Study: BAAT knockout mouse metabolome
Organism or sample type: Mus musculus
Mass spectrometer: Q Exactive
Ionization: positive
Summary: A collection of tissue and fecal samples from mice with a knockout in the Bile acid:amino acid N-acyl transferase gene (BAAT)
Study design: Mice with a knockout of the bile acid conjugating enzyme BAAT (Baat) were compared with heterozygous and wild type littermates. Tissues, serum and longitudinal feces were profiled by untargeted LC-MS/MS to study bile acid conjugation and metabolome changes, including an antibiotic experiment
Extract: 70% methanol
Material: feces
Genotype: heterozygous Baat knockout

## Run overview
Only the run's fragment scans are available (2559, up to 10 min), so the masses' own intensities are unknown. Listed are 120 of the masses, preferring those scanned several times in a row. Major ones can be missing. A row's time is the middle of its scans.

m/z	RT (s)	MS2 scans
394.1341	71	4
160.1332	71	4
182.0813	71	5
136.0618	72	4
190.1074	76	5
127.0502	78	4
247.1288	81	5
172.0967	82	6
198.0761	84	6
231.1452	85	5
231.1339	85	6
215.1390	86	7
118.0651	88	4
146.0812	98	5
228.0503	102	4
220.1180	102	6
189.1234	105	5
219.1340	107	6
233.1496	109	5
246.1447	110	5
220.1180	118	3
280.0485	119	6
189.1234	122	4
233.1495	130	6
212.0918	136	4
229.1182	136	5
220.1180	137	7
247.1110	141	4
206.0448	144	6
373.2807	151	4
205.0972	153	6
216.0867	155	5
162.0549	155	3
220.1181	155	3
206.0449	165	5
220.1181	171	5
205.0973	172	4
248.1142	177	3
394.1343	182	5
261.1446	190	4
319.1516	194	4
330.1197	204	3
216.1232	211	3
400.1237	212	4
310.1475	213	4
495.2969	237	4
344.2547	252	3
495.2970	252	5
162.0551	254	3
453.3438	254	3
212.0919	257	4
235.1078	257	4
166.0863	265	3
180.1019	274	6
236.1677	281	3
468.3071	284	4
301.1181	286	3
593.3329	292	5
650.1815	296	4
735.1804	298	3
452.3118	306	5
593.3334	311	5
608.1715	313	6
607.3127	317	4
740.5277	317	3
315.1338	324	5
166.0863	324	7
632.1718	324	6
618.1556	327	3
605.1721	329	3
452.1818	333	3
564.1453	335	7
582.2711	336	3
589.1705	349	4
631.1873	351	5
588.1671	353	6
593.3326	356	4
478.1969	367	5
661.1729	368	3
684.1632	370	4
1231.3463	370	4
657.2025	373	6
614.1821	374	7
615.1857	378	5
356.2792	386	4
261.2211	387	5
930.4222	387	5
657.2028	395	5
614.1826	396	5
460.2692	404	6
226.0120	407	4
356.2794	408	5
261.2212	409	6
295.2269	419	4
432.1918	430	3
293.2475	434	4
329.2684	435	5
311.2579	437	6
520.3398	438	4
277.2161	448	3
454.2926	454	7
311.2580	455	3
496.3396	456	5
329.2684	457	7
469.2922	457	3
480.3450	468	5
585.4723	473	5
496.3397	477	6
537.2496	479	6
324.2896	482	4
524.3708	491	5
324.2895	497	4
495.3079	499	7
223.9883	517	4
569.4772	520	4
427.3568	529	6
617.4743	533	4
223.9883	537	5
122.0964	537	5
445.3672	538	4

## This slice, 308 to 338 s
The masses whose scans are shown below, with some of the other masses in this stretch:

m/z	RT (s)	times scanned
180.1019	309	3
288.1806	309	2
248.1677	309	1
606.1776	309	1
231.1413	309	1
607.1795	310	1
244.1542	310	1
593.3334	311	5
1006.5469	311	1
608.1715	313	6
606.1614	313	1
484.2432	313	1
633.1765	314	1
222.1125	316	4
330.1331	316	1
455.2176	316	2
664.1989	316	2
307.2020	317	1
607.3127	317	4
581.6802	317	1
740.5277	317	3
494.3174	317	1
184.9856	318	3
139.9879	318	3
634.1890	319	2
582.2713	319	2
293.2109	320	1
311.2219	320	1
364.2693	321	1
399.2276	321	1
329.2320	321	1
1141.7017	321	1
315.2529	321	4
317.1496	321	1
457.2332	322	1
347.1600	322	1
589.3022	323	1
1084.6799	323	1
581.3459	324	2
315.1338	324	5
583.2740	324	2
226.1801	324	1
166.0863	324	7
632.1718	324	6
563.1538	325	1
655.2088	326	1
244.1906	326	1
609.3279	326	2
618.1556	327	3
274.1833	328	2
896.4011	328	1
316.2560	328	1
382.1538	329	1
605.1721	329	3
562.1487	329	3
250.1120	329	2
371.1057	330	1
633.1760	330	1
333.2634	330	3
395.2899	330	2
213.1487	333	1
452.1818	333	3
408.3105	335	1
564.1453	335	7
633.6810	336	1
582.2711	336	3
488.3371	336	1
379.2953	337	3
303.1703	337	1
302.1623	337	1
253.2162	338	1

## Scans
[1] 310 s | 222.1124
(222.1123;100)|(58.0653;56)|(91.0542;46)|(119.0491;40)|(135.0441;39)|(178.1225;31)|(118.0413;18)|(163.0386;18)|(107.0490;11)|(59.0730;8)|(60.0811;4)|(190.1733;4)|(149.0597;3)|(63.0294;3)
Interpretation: Ion formula C12H16NO3+; adduct and structure open.
Annotated peaks:
  58.0653 C3H8N+ (loss of C9H8O3)
  60.0811 C3H10N+ (loss of C9H6O3)
  91.0542 C7H7+ (loss of C5H9NO3)
  107.0490 C7H7O+ (loss of C5H9NO2)
  118.0413 C8H6O+•
  119.0491 C8H7O+ (loss of C4H9NO2)
  135.0441 C8H7O2+ (loss of C4H9NO)
  149.0597 C9H9O2+ (loss of C3H7NO)
  163.0386 C9H7O3+ (loss of C3H9N)
  178.1225 C11H16NO+ (loss of CO2)
  222.1123 C12H16NO3+ precursor

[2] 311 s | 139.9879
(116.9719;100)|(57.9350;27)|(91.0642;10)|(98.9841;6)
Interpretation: Reads as inorganic or metal-containing ion.

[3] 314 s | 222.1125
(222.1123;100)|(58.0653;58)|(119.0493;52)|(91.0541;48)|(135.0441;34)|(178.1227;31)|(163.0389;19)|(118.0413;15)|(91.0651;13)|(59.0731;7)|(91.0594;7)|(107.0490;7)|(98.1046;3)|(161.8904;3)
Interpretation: Ion formula C12H16NO3+; adduct and structure open.
Annotated peaks:
  58.0653 C3H8N+ (loss of C9H8O3)
  91.0541 C7H7+ (loss of C5H9NO3)
  107.0490 C7H7O+ (loss of C5H9NO2)
  118.0413 C8H6O+•
  119.0493 C8H7O+ (loss of C4H9NO2)
  135.0441 C8H7O2+ (loss of C4H9NO)
  163.0389 C9H7O3+ (loss of C3H9N)
  178.1227 C11H16NO+ (loss of CO2)
  222.1123 C12H16NO3+ precursor

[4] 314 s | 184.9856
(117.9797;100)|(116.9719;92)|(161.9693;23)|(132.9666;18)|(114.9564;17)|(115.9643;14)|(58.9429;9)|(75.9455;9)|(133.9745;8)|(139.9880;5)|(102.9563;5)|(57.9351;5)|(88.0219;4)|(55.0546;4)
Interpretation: Reads as inorganic or metal-containing ion.

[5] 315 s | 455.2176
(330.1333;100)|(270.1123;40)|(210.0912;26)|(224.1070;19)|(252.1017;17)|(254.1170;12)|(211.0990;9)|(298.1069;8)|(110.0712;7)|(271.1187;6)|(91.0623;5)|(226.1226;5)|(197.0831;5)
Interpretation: Ion formula C25H31N2O6+; adduct and structure open.
Annotated peaks:
  210.0912 C14H12NO+
  224.1070 C15H14NO+
  226.1226 C15H16NO+
  252.1017 C16H14NO2+
  254.1170 C16H16NO2+
  270.1123 C16H16NO3+ (loss of C9H15NO3)
  298.1069 C17H16NO4+ (loss of C8H15NO2)
  330.1333 C18H20NO5+ (loss of C7H11NO)

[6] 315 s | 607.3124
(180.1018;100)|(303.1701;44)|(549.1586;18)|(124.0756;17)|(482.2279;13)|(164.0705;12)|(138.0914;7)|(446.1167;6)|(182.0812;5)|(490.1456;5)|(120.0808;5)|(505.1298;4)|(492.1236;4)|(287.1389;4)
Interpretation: Ion C33H43N4O7+, likely [M+H]+ of C33H42N4O7; structure open. Likely class: Tetrapyrroles and derivatives.
Annotated peaks:
  120.0808 C8H10N+
  124.0756 C7H10NO+
  138.0914 C8H12NO+
  164.0705 C9H10NO2+
  180.1018 C10H14NO2+
  182.0812 C9H12NO3+
  287.1389 C16H19N2O3+
  303.1701 C17H23N2O3+
  482.2279 C26H32N3O6+ (loss of C7H11NO)

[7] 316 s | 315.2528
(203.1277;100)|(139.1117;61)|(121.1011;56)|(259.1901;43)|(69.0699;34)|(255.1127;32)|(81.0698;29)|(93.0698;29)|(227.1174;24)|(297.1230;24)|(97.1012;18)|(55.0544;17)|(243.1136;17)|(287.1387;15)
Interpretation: Tentative: Dibutyl sebacate (C18H34O4, [M+H]+), CCCCOC(=O)CCCCCCCCC(=O)OCCCC, or a close isomer.
Annotated peaks:
  55.0544 C4H7+
  69.0699 C5H9+
  81.0698 C6H9+
  93.0698 C7H9+
  97.1012 C7H13+
  121.1011 C9H13+
  139.1117 C9H15O+ (loss of C9H20O3)
  203.1277 C10H19O4+ (loss of C8H16)
  259.1901 C14H27O4+ (loss of C4H8)

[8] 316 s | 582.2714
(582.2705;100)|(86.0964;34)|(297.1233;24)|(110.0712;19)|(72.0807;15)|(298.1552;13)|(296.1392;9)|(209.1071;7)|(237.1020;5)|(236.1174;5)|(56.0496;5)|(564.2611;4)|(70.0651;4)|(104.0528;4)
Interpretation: Mass differences fit H2O to 564.2611. By mass alone: 110.0712 C5H8N3+, 86.0964 C5H12N+, 72.0807 C4H10N+, 70.0651 C4H8N+, 56.0496 C3H6N+. Ranked ion formulas (unconfirmed): C33H36N5O5+, score 0.39. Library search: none.

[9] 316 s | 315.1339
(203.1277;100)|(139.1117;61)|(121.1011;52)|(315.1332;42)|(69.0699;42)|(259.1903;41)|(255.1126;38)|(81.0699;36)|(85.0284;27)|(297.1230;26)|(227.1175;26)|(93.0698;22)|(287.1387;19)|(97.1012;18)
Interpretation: Ion C17H19N2O4+, likely [M+H]+ of C17H18N2O4; structure open. A better scan would help confirm this.
Annotated peaks:
  69.0699 C5H9+
  81.0699 C6H9+
  85.0284 C4H5O2+
  93.0698 C7H9+
  97.1012 C7H13+
  121.1011 C9H13+ (loss of C8H6N2O4)
  139.1117 C9H15O+ (loss of C8H4N2O3)
  227.1175 C14H15N2O+ (loss of C3H4O3)
  255.1126 C15H15N2O2+ (loss of C2H4O2)
  287.1387 C16H19N2O3+ (loss of CO)
  297.1230 C17H17N2O3+ (loss of H2O)
  315.1332 C17H19N2O4+ precursor
Structure candidates for C17H18N2O4 [M+H]+, most likely first:
  C=CC1=C(C)C(=O)NC1=Cc1[nH]c(C=O)c(CCC(=O)O)c1C, p=9%
  C=CC1=C(C)C(=Cc2[nH]c(C=O)c(CCC(=O)O)c2C)NC1=O, p=5%
  other, p=86%

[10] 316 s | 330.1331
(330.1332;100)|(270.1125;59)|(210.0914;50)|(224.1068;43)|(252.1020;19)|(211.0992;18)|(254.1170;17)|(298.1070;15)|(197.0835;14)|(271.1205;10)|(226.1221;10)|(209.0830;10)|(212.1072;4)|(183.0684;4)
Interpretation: Ion formula C18H20NO5+; adduct and structure open.
Annotated peaks:
  197.0835 C13H11NO+•
  209.0830 C14H11NO+•
  210.0914 C14H12NO+ (loss of C4H8O4)
  211.0992 C14H13NO+•
  212.1072 C14H14NO+ (loss of C4H6O4)
  224.1068 C15H14NO+ (loss of C3H6O4)
  226.1221 C15H16NO+ (loss of C3H4O4)
  252.1020 C16H14NO2+ (loss of C2H6O3)
  254.1170 C16H16NO2+ (loss of C2H4O3)
  270.1125 C16H16NO3+ (loss of C2H4O2)
  271.1205 C16H17NO3+•
  298.1070 C17H16NO4+ (loss of CH4O)
  330.1332 C18H20NO5+ precursor

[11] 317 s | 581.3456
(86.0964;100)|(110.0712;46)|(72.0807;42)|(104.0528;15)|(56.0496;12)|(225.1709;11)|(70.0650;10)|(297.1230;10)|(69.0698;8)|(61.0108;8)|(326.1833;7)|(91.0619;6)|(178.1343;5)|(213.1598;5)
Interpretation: By mass alone: 110.0712 C5H8N3+, 86.0964 C5H12N+, 72.0807 C4H10N+, 70.0650 C4H8N+, 69.0698 C5H9+, 56.0496 C3H6N+. Formula: undetermined. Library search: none.

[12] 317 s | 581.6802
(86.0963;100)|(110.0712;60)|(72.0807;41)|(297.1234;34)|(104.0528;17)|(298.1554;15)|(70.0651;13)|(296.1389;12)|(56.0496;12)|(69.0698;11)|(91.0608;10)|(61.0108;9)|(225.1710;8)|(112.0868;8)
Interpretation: By mass alone: 112.0868 C5H10N3+, 110.0712 C5H8N3+, 86.0963 C5H12N+, 72.0807 C4H10N+, 70.0651 C4H8N+, 69.0698 C5H9+, 56.0496 C3H6N+. Formula: undetermined. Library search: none.

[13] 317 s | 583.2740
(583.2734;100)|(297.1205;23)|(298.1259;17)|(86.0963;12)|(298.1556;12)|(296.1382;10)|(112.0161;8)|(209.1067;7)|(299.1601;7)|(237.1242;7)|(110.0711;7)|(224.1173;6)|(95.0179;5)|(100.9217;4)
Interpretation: By mass alone: 110.0711 C5H8N3+, 86.0963 C5H12N+. Formula: undetermined. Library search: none.

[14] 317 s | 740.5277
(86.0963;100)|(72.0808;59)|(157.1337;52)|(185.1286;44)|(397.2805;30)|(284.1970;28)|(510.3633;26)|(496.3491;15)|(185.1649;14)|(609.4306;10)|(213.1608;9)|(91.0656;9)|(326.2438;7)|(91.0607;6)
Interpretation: Ion C37H70N7O8+, likely [M+H]+ of C37H69N7O8; structure open. Likely class: Carboxylic acids and derivatives.
Annotated peaks:
  72.0808 C4H10N+
  86.0963 C5H12N+
  157.1337 C8H17N2O+
  185.1286 C9H17N2O2+
  185.1649 C10H21N2O+
  284.1970 C14H26N3O3+
  326.2438 C17H32N3O3+
  496.3491 C25H46N5O5+
  510.3633 C26H48N5O5+

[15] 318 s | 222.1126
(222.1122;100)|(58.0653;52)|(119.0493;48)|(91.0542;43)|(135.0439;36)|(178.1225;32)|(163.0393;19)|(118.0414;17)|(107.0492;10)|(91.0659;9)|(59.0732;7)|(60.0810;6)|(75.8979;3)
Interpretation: Ion formula C12H16NO3+; adduct and structure open.
Annotated peaks:
  58.0653 C3H8N+ (loss of C9H8O3)
  60.0810 C3H10N+ (loss of C9H6O3)
  91.0542 C7H7+ (loss of C5H9NO3)
  107.0492 C7H7O+ (loss of C5H9NO2)
  118.0414 C8H6O+•
  119.0493 C8H7O+ (loss of C4H9NO2)
  135.0439 C8H7O2+ (loss of C4H9NO)
  163.0393 C9H7O3+ (loss of C3H9N)
  178.1225 C11H16NO+ (loss of CO2)
  222.1122 C12H16NO3+ precursor

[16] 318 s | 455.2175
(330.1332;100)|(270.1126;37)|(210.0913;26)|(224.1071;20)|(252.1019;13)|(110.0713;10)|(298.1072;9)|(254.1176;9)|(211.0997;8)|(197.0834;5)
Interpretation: Ion formula C25H31N2O6+; adduct and structure open.
Annotated peaks:
  210.0913 C14H12NO+
  224.1071 C15H14NO+
  252.1019 C16H14NO2+
  254.1176 C16H16NO2+
  270.1126 C16H16NO3+ (loss of C9H15NO3)
  298.1072 C17H16NO4+ (loss of C8H15NO2)
  330.1332 C18H20NO5+ (loss of C7H11NO)

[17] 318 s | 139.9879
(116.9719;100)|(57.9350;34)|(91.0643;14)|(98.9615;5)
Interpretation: Reads as inorganic or metal-containing ion.

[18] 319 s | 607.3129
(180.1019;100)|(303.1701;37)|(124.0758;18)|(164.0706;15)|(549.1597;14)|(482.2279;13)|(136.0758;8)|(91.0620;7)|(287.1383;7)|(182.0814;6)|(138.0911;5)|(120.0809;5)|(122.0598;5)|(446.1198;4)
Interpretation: Ion C33H43N4O7+, likely [M+H]+ of C33H42N4O7; structure open. Likely class: Tetrapyrroles and derivatives.
Annotated peaks:
  120.0809 C8H10N+
  122.0598 C7H8NO+
  124.0758 C7H10NO+
  136.0758 C8H10NO+
  138.0911 C8H12NO+
  164.0706 C9H10NO2+
  180.1019 C10H14NO2+
  182.0814 C9H12NO3+
  287.1383 C16H19N2O3+
  303.1701 C17H23N2O3+
  482.2279 C26H32N3O6+ (loss of C7H11NO)

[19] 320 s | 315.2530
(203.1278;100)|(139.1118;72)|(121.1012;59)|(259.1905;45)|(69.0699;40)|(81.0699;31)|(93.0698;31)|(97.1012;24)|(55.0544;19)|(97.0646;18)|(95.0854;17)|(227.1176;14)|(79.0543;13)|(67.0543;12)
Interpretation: Neutral formula C18H34O4 ([M+H]+); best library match Dibutyl sebacate, SMILES CCCCOC(=O)CCCCCCCCC(=O)OCCCC. Compound class: Fatty Acyls.
Annotated peaks:
  55.0544 C4H7+
  67.0543 C5H7+
  69.0699 C5H9+
  79.0543 C6H7+
  81.0699 C6H9+
  93.0698 C7H9+
  95.0854 C7H11+
  97.0646 C6H9O+
  97.1012 C7H13+
  121.1012 C9H13+
  139.1118 C9H15O+ (loss of C9H20O3)
  203.1278 C10H19O4+ (loss of C8H16)
  259.1905 C14H27O4+ from *OC(=O)CCCCCCCCC(=O)OCCCC

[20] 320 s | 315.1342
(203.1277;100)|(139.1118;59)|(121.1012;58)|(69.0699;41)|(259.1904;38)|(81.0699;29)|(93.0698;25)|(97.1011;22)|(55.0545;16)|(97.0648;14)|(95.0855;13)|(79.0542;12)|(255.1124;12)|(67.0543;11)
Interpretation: Best ion formula, uncertain: C17H19N2O4+. A better scan would help confirm this.
Annotated peaks:
  55.0545 C4H7+
  67.0543 C5H7+
  69.0699 C5H9+
  79.0542 C6H7+
  81.0699 C6H9+
  93.0698 C7H9+
  95.0855 C7H11+
  97.0648 C6H9O+
  97.1011 C7H13+
  121.1012 C9H13+ (loss of C8H6N2O4)
  139.1118 C9H15O+ (loss of C8H4N2O3)
  255.1124 C15H15N2O2+ (loss of C2H4O2)
Structure candidates for C17H18N2O4 [M+H]+, most likely first:
  C=CC1=C(C)C(=O)NC1=Cc1[nH]c(C=O)c(CCC(=O)O)c1C, p=8%
  C=CC1=C(C)C(=Cc2[nH]c(C=O)c(CCC(=O)O)c2C)NC1=O, p=4%
  other, p=88%

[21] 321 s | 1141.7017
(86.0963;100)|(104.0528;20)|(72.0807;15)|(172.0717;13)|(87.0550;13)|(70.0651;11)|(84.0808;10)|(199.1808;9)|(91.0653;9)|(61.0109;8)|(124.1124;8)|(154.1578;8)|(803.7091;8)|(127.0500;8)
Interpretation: By mass alone: 172.0717 C6H10N3O3+, 127.0500 C5H7N2O2+, 124.1124 C8H14N+, 87.0550 C3H7N2O+, 86.0963 C5H12N+, 84.0808 C5H10N+, 72.0807 C4H10N+, 70.0651 C4H8N+. Formula: undetermined. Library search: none.

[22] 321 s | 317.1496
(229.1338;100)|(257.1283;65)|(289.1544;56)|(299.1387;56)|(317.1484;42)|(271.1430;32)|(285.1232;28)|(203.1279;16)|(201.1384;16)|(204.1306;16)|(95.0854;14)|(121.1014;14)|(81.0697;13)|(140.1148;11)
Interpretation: Ion C17H21N2O4+, likely [M+H]+ of C17H20N2O4; structure open. Likely class: Tetrapyrroles and derivatives.
Annotated peaks:
  81.0697 C6H9+
  95.0854 C7H11+
  121.1014 C9H13+ (loss of C8H8N2O4)
  201.1384 C13H17N2+ (loss of C4H4O4)
  229.1338 C14H17N2O+ (loss of C3H4O3)
  257.1283 C15H17N2O2+ (loss of C2H4O2)
  271.1430 C16H19N2O2+ (loss of CH2O2)
  285.1232 C16H17N2O3+ (loss of CH4O)
  289.1544 C16H21N2O3+ (loss of CO)
  299.1387 C17H19N2O3+ (loss of H2O)
  317.1484 C17H21N2O4+ precursor
Structure candidates for C17H20N2O4 [M+H]+, most likely first:
  CCC1=C(C)C(=O)NC1=Cc1[nH]c(C=O)c(CCC(=O)O)c1C (in silico), p=11%
  CCC1=C(C)C(=Cc2[nH]c(C=O)c(CCC(=O)O)c2C)NC1=O (in silico), p=5%
  other, p=84%

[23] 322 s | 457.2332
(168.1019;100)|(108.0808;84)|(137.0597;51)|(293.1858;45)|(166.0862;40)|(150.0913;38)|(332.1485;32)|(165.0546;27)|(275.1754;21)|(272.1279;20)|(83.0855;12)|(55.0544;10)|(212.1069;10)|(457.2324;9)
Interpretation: Ranked ion formulas (unconfirmed): C25H33N2O6+, score 0.65. If C25H33N2O6+: fragments: 332.1485 C18H22NO5+, 293.1858 C16H25N2O3+, 275.1754 C16H23N2O2+, 272.1279 C16H18NO3+, 212.1069 C14H14NO+, 168.1019 C9H14NO2+, 166.0862 C9H12NO2+, 165.0546 C9H9O3+, 150.0913 C9H12NO+, 137.0597 C8H9O2+, 108.0808 C7H10N+, 83.0855 C6H11+, 55.0544 C4H7+. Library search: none.

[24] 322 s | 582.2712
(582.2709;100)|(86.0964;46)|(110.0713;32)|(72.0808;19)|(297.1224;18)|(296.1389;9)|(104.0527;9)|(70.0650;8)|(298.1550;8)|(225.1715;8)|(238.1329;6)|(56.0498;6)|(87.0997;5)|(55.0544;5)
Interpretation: Best ion formula, uncertain: C27H45NNaO9S+. Another ion of the same compound would help confirm this.
Annotated peaks:
  55.0544 C4H7+
  56.0498 C3H6N+
  70.0650 C4H8N+
  72.0808 C4H10N+
  86.0964 C5H12N+
  104.0527 C4H10NS+
  238.1329 C15H19NaO+•
  298.1550 C17H23NaO3+•
  582.2709 C27H45NNaO9S+ precursor

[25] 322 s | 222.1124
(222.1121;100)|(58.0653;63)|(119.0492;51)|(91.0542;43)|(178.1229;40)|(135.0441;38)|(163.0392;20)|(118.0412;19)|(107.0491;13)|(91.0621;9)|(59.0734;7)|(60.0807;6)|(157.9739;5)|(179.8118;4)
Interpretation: Ion formula C12H16NO3+; adduct and structure open.
Annotated peaks:
  58.0653 C3H8N+ (loss of C9H8O3)
  60.0807 C3H10N+ (loss of C9H6O3)
  91.0542 C7H7+ (loss of C5H9NO3)
  107.0491 C7H7O+ (loss of C5H9NO2)
  118.0412 C8H6O+•
  119.0492 C8H7O+ (loss of C4H9NO2)
  135.0441 C8H7O2+ (loss of C4H9NO)
  163.0392 C9H7O3+ (loss of C3H9N)
  178.1229 C11H16NO+ (loss of CO2)
  222.1121 C12H16NO3+ precursor

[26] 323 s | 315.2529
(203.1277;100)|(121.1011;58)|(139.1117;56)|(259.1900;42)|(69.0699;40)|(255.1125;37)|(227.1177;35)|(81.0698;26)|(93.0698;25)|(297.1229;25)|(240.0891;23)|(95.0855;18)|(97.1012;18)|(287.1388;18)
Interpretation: Level 3: C18H34O4 | [M+H]+ | Dibutyl sebacate or isomer | CCCCOC(=O)CCCCCCCCC(=O)OCCCC.
Annotated peaks:
  69.0699 C5H9+
  81.0698 C6H9+
  93.0698 C7H9+
  95.0855 C7H11+
  97.1012 C7H13+
  121.1011 C9H13+
  139.1117 C9H15O+ (loss of C9H20O3)
  203.1277 C10H19O4+ (loss of C8H16)
  259.1900 C14H27O4+ (loss of C4H8)

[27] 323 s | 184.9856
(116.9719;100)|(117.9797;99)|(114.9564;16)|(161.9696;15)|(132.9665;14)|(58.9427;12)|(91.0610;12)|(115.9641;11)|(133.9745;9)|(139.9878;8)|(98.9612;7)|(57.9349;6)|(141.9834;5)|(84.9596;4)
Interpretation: Reads as inorganic or metal-containing ion.

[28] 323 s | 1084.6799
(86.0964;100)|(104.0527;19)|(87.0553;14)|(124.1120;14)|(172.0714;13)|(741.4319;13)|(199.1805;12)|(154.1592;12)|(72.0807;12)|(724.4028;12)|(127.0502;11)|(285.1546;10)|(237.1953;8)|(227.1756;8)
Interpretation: By mass alone: 172.0714 C6H10N3O3+, 154.1592 C10H20N+, 127.0502 C5H7N2O2+, 124.1120 C8H14N+, 87.0553 C3H7N2O+, 86.0964 C5H12N+, 72.0807 C4H10N+. Formula: undetermined. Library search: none.

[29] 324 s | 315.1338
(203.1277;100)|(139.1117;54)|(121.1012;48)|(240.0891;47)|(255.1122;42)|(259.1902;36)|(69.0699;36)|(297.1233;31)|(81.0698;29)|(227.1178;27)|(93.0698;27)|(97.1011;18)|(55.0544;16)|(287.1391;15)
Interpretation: Ion C17H19N2O4+, likely [M+H]+ of C17H18N2O4; structure open. A better scan would help confirm this.
Annotated peaks:
  55.0544 C4H7+
  69.0699 C5H9+
  81.0698 C6H9+
  93.0698 C7H9+
  97.1011 C7H13+
  121.1012 C9H13+ (loss of C8H6N2O4)
  139.1117 C9H15O+ (loss of C8H4N2O3)
  227.1178 C14H15N2O+ (loss of C3H4O3)
  240.0891 C14H12N2O2+•
  255.1122 C15H15N2O2+ (loss of C2H4O2)
  287.1391 C16H19N2O3+ (loss of CO)
  297.1233 C17H17N2O3+ (loss of H2O)
Structure candidates for C17H18N2O4 [M+H]+, most likely first:
  C=CC1=C(C)C(=O)NC1=Cc1[nH]c(C=O)c(CCC(=O)O)c1C, p=8%
  C=CC1=C(C)C(=Cc2[nH]c(C=O)c(CCC(=O)O)c2C)NC1=O, p=4%
  other, p=88%

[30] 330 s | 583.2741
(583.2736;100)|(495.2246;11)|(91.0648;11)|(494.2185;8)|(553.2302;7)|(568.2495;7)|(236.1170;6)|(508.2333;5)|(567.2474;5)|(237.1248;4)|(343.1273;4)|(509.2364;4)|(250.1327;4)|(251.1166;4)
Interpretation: Formula: undetermined. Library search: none.

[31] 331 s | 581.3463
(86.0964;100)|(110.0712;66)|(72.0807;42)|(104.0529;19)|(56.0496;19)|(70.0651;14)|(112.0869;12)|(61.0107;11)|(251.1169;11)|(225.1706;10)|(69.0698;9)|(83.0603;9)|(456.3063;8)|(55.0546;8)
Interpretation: Best ion formula, uncertain: C27H53N2O9S+. Another ion of the same compound would help confirm this.
Annotated peaks:
  55.0546 C4H7+
  56.0496 C3H6N+
  61.0107 C2H5S+
  69.0698 C5H9+
  70.0651 C4H8N+
  72.0807 C4H10N+
  83.0603 C4H7N2+
  86.0964 C5H12N+
  104.0529 C4H10NS+
  251.1169 C16H15N2O+

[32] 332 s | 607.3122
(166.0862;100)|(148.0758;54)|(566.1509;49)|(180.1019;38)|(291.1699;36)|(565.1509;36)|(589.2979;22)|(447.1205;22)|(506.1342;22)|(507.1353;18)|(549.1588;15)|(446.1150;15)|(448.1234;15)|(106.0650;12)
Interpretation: Best ion formula, uncertain: C33H43N4O7+.
Annotated peaks:
  106.0650 C7H8N+
  148.0758 C9H10NO+
  166.0862 C9H12NO2+
  180.1019 C10H14NO2+
  291.1699 C16H23N2O3+

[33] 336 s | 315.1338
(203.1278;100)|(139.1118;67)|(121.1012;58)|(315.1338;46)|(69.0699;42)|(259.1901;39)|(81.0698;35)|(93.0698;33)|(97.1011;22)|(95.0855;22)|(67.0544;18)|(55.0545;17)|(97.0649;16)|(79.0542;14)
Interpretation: Best ion formula, uncertain: C17H19N2O4+. A better scan would help confirm this.
Annotated peaks:
  55.0545 C4H7+
  67.0544 C5H7+
  69.0699 C5H9+
  79.0542 C6H7+
  81.0698 C6H9+
  93.0698 C7H9+
  95.0855 C7H11+
  97.0649 C6H9O+
  97.1011 C7H13+
  121.1012 C9H13+ (loss of C8H6N2O4)
  139.1118 C9H15O+ (loss of C8H4N2O3)
  315.1338 C17H19N2O4+ precursor

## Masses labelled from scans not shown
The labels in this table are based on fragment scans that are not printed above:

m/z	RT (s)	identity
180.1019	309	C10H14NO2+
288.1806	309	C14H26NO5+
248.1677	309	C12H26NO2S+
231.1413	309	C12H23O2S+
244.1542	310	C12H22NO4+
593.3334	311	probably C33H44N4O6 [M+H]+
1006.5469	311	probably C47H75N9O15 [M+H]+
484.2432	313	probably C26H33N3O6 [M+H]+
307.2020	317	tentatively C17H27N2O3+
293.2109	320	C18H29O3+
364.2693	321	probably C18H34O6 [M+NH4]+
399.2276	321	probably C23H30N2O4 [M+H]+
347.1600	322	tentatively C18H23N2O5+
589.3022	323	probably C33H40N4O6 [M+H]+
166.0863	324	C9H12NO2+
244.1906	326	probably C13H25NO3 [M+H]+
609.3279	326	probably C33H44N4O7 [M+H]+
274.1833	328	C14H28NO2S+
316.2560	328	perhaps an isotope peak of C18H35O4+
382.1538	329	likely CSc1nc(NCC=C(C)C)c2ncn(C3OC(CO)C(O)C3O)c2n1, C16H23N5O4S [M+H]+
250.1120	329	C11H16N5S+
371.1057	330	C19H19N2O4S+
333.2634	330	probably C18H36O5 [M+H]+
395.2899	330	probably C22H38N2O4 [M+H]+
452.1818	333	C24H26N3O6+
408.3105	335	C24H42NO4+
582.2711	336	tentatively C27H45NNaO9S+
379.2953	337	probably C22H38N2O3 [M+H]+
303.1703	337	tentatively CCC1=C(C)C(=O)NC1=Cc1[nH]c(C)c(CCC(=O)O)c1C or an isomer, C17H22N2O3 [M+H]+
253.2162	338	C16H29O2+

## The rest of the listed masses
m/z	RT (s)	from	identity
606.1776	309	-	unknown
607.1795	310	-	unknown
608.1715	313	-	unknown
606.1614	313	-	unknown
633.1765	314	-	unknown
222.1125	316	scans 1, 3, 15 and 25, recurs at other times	C12H16NO3+ (perhaps background, or a peak's tail)
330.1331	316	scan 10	C18H20NO5+
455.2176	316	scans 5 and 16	C25H31N2O6+
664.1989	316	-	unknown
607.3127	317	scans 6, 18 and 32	probably C33H42N4O7 [M+H]+
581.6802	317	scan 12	unknown
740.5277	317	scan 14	probably C37H69N7O8 [M+H]+
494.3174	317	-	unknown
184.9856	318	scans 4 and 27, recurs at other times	probably an inorganic or metal-containing ion (perhaps background, or a peak's tail)
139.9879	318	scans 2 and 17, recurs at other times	probably an inorganic or metal-containing ion (perhaps background, or a peak's tail)
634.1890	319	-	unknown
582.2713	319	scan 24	tentatively C27H45NNaO9S+
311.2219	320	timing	probably [M+H-2H2O]+ of the molecule that gives 364.2693 (C18H34O6)
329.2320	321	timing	probably [M+H-H2O]+ of the molecule that gives 364.2693 (C18H34O6)
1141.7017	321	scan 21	unknown
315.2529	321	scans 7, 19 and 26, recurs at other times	putatively Dibutyl sebacate, C18H34O4 [M+H]+, usually a lab contaminant (perhaps background, or a peak's tail)
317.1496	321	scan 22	probably C17H20N2O4 [M+H]+
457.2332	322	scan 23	unknown
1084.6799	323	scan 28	unknown
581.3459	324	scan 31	tentatively C27H53N2O9S+
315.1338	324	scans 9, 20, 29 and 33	probably C17H18N2O4 [M+H]+
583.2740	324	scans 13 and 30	unknown
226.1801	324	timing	probably [M+H-H2O]+ of the molecule that gives 244.1906 (C13H25NO3)
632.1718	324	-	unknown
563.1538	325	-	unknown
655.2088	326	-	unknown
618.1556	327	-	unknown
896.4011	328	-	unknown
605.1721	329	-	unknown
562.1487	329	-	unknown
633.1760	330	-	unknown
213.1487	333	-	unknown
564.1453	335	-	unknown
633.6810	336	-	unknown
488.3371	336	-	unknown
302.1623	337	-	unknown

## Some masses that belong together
- At 321 s, 3 masses probably come from one molecule, C18H34O6: 364.2693 [M+NH4]+, 329.2320 [M+H-H2O]+ and 311.2219 [M+H-2H2O]+.
- At 326 s, 2 masses probably come from one molecule, C13H25NO3: 244.1906 [M+H]+ and 226.1801 [M+H-H2O]+.